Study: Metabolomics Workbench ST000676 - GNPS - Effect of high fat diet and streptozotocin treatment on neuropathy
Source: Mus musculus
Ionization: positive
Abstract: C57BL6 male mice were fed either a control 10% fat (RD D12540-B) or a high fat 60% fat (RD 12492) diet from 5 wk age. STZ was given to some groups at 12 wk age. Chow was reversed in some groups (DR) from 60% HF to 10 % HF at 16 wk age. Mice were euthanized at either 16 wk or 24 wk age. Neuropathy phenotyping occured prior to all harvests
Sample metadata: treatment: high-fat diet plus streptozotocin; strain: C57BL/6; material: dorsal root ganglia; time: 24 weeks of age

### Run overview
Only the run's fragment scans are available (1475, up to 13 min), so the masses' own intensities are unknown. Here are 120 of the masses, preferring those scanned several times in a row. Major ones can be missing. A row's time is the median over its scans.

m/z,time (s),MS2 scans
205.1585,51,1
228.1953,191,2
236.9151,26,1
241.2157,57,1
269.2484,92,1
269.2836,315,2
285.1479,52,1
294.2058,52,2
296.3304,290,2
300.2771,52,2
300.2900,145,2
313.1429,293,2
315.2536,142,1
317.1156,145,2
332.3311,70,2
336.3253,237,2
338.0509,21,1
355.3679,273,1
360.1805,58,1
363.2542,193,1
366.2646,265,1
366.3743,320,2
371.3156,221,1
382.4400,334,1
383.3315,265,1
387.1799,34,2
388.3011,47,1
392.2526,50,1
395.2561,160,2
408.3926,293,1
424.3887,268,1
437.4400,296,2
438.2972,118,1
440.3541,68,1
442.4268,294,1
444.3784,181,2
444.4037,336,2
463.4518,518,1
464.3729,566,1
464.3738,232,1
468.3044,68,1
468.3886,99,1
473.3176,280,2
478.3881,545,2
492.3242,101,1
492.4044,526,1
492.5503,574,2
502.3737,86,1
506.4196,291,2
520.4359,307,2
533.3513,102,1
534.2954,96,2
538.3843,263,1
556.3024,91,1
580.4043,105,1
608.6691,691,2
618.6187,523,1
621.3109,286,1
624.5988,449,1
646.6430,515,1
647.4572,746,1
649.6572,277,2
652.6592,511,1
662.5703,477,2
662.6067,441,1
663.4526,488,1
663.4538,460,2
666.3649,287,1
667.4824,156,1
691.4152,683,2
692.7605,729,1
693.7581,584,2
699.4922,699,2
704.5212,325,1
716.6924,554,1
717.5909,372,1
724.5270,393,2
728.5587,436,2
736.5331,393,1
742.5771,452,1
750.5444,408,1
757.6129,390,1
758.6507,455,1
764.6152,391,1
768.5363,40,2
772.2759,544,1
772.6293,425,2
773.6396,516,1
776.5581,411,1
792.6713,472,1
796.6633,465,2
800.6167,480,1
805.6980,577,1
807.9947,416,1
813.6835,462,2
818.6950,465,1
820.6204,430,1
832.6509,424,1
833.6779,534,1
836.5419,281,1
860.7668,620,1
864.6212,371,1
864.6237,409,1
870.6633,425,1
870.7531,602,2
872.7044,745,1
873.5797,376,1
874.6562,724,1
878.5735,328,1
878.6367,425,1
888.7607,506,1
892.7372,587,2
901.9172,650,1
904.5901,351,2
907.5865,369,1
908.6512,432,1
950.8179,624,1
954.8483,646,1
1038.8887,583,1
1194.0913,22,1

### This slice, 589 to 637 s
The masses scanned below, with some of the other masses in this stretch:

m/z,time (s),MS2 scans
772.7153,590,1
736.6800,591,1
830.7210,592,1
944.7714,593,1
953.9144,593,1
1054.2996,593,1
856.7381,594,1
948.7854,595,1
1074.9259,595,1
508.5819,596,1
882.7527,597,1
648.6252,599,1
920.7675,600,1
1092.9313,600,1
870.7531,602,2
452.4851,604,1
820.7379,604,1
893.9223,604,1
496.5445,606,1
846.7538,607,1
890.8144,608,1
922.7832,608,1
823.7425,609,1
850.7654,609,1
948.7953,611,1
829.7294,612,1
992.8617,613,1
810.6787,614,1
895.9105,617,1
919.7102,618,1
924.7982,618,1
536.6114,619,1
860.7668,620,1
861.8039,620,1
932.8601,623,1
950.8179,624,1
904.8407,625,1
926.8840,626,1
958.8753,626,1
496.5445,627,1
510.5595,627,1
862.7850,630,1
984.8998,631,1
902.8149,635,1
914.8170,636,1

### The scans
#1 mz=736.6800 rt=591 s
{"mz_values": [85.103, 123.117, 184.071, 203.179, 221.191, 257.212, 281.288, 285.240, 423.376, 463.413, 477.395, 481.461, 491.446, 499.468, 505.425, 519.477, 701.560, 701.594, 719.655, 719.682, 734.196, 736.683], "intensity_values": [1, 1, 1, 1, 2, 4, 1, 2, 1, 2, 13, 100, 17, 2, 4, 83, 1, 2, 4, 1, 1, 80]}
Best ion formula, uncertain: C46H90NO5+.

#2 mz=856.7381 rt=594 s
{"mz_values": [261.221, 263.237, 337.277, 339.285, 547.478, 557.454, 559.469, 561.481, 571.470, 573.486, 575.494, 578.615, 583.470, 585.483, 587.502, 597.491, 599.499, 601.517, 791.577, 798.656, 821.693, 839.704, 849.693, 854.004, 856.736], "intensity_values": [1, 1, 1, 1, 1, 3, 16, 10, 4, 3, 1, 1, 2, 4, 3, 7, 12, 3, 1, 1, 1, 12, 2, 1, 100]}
Ion formula C54H98NO6+; adduct and structure open.

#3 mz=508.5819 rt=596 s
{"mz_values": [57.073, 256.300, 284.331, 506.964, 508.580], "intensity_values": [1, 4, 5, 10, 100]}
Ion formula C35H74N+; adduct and structure open.

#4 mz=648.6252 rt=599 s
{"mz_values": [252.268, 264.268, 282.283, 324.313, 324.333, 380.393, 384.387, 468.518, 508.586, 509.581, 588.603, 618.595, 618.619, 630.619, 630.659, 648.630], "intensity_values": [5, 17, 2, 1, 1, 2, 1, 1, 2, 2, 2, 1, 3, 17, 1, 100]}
Precursor loses H2O to 630.619, CH2O to 618.619, C2H4O2 to 588.603. Formula candidates: C42H82NO3+ 0.87. Top candidate: [M+H]+ of C42H81NO3. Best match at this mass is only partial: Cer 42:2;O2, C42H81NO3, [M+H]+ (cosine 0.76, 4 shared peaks).

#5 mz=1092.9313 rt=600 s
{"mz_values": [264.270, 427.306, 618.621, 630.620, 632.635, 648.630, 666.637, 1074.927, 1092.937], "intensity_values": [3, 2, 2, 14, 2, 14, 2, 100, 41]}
Precursor loses H2O to 1074.927. Likely formula C66H125NO10 ([M+H]+, ion C66H126NO10+). Likely class: Sphingolipids.
Candidates for C66H125NO10 [M+H]+, with the chance of each: CCCCCCC=CCCCCCCCCCC(=O)OC1C(OCC(NC(=O)C(O)CCCCCCCCCCCCCCCCCCCCCC)C(O)C=CCCCCCCCCCCCCC)OC(CO)C(O)C1O, p=0.15; not listed, p=0.85

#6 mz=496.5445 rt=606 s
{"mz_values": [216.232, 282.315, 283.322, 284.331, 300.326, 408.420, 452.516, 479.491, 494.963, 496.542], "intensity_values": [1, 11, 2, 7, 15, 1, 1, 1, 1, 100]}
Likely formula C33H70NO ([M]+, ion C33H70NO+).
Candidates for C33H70NO [M]+, with the chance of each: CCCCCCCCCCCCCCCC[N+](C)(CCO)CCCCCCCCCCCCCC (in silico), p=0.15; 3-hydroxybutyl-methyl-di(tetradecyl)azanium, CCCCCCCCCCCCCC[N+](C)(CCCCCCCCCCCCCC)CCC(C)O, p=0.05; CCCCCCCCCCCCCCCC[N+](C)(CCCCCCCCCCCCCC)C(C)O (in silico), p=0.04; not listed, p=0.76

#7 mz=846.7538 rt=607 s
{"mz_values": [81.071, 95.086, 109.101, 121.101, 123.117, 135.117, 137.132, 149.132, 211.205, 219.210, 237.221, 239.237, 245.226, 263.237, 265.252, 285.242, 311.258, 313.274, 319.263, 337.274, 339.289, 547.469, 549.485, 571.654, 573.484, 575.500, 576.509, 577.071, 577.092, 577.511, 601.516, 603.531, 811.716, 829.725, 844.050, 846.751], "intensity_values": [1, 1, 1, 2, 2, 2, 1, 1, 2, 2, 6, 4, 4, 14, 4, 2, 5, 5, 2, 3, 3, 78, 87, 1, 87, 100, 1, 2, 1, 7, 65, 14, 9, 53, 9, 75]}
Level 3: TG 50:3 | C53H96O6 | [M+NH4]+.

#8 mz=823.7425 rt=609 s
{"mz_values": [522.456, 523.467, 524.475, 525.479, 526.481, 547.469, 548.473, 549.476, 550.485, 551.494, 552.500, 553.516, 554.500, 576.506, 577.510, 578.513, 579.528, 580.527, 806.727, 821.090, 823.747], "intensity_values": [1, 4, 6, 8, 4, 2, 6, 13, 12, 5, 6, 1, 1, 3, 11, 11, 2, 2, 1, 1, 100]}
Best ion formula, uncertain: C50H99N2O6+.

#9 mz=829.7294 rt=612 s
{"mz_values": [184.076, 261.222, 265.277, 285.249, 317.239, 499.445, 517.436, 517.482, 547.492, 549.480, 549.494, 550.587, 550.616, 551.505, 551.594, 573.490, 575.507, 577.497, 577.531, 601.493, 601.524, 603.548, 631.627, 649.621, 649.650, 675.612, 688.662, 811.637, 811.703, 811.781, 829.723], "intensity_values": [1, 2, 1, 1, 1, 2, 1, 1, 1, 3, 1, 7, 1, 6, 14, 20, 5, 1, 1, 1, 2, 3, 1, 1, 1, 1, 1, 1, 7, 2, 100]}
Elutes with scan 7, and together they fit one molecule, C53H96O6, as [M+NH4]+ there and [M+H]+ here. The ion is then C53H97O6+.

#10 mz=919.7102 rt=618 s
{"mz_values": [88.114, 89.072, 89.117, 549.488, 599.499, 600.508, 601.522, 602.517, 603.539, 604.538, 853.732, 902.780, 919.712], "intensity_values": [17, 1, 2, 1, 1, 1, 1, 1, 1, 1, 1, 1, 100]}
Best ion formula, uncertain: C57H100KO6+. Another ion of the same compound would help confirm this.

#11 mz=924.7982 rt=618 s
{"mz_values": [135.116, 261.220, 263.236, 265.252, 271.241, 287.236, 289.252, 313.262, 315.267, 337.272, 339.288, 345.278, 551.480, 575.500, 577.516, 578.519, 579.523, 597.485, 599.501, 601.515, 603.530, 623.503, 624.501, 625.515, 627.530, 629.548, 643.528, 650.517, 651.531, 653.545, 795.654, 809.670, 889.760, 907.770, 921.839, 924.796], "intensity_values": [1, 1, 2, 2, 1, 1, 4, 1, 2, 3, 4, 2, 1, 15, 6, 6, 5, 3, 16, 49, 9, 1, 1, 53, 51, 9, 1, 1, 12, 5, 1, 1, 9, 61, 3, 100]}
Precursor loses NH3 to 907.770, H2O + NH3 to 889.760. Ion formula C59H104NO6+; adduct and structure open. What was isolated is the M+2 isotope of that ion.

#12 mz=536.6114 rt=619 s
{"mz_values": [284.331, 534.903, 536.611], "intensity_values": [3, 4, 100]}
Likely formula C37H78N ([M]+, ion C37H78N+).

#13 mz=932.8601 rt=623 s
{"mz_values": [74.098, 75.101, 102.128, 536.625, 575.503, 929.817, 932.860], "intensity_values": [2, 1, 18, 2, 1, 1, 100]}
Best ion formula, uncertain: C59H114NO6+.

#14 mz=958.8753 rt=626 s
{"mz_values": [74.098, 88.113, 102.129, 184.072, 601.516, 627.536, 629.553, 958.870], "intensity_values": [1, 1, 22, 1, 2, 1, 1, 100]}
Small ions: 102.129 C6H16N+, 88.113 C5H14N+. Formula: undetermined. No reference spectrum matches.

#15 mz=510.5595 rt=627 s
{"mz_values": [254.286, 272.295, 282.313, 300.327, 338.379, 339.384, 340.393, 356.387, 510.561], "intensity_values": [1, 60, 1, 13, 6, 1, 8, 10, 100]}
Likely formula C34H72NO ([M]+, ion C34H72NO+).
Candidates for C34H72NO [M]+, with the chance of each: CCCCCCCCCCCCCCCCC[N+](CCO)(CCCC)CCCCCCCCCCC (in silico), p=0.14; not listed, p=0.86

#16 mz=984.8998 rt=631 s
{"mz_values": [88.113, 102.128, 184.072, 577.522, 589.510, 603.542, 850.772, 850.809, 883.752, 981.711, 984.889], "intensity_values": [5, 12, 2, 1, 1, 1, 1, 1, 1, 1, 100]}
Best ion formula, uncertain: C63H118NO6+. Likely class: Glycerolipids.

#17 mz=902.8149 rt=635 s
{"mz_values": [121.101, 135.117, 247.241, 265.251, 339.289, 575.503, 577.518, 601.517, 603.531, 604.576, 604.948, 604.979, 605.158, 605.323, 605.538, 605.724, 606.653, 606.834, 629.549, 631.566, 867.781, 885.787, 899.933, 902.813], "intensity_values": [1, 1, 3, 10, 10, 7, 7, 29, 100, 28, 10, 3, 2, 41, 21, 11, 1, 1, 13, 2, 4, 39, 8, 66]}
Precursor loses NH3 to 885.787. Ion formula C57H108NO6+; adduct and structure open.

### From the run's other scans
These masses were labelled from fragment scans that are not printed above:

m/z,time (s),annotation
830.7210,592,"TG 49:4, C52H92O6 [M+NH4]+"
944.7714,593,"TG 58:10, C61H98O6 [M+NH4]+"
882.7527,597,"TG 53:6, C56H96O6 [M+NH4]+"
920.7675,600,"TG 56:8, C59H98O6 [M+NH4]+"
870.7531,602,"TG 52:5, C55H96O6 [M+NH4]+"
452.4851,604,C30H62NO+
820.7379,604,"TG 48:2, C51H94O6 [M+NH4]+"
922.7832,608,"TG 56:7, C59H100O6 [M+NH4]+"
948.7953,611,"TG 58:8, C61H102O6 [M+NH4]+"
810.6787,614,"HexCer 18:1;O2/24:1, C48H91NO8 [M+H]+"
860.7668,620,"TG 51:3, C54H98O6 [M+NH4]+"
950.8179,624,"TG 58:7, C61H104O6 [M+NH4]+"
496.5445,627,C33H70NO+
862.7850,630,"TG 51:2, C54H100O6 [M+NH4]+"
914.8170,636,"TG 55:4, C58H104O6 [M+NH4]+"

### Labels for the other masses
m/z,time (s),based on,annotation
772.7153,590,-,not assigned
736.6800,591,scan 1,tentatively C46H90NO5+
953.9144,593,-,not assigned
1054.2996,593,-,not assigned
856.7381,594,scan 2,probably C54H98NO6+
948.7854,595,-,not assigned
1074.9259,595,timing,probably [M+H-H2O]+ of the molecule that gives 1092.9313 (C66H125NO10)
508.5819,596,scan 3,probably C35H74N+
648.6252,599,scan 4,not assigned
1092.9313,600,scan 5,probably C66H125NO10 [M+H]+
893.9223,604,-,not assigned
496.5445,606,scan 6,probably C33H70NO [M]+
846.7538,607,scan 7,"TG 50:3, C53H96O6 [M+NH4]+"
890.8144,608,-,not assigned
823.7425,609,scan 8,tentatively C50H99N2O6+
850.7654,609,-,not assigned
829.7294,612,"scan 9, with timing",probably [M+H]+ of the molecule that gives 846.7538 (TG 50:3)
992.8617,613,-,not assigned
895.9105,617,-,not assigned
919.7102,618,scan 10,tentatively C57H100KO6+
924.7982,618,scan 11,perhaps an isotope peak of C59H104NO6+
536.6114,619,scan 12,probably C37H78N [M]+
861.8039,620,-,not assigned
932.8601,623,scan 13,tentatively C59H114NO6+
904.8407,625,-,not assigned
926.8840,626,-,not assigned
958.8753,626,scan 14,not assigned
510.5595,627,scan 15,probably C34H72NO [M]+
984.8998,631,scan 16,tentatively C63H118NO6+
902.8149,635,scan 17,probably C57H108NO6+

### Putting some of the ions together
- At 600 s, 2 masses probably come from one molecule, C66H125NO10: 1092.9313 [M+H]+ and 1074.9259 [M+H-H2O]+.
- At 607 s, 2 masses probably come from one molecule, TG 50:3 (C53H96O6): 846.7538 [M+NH4]+ and 829.7294 [M+H]+.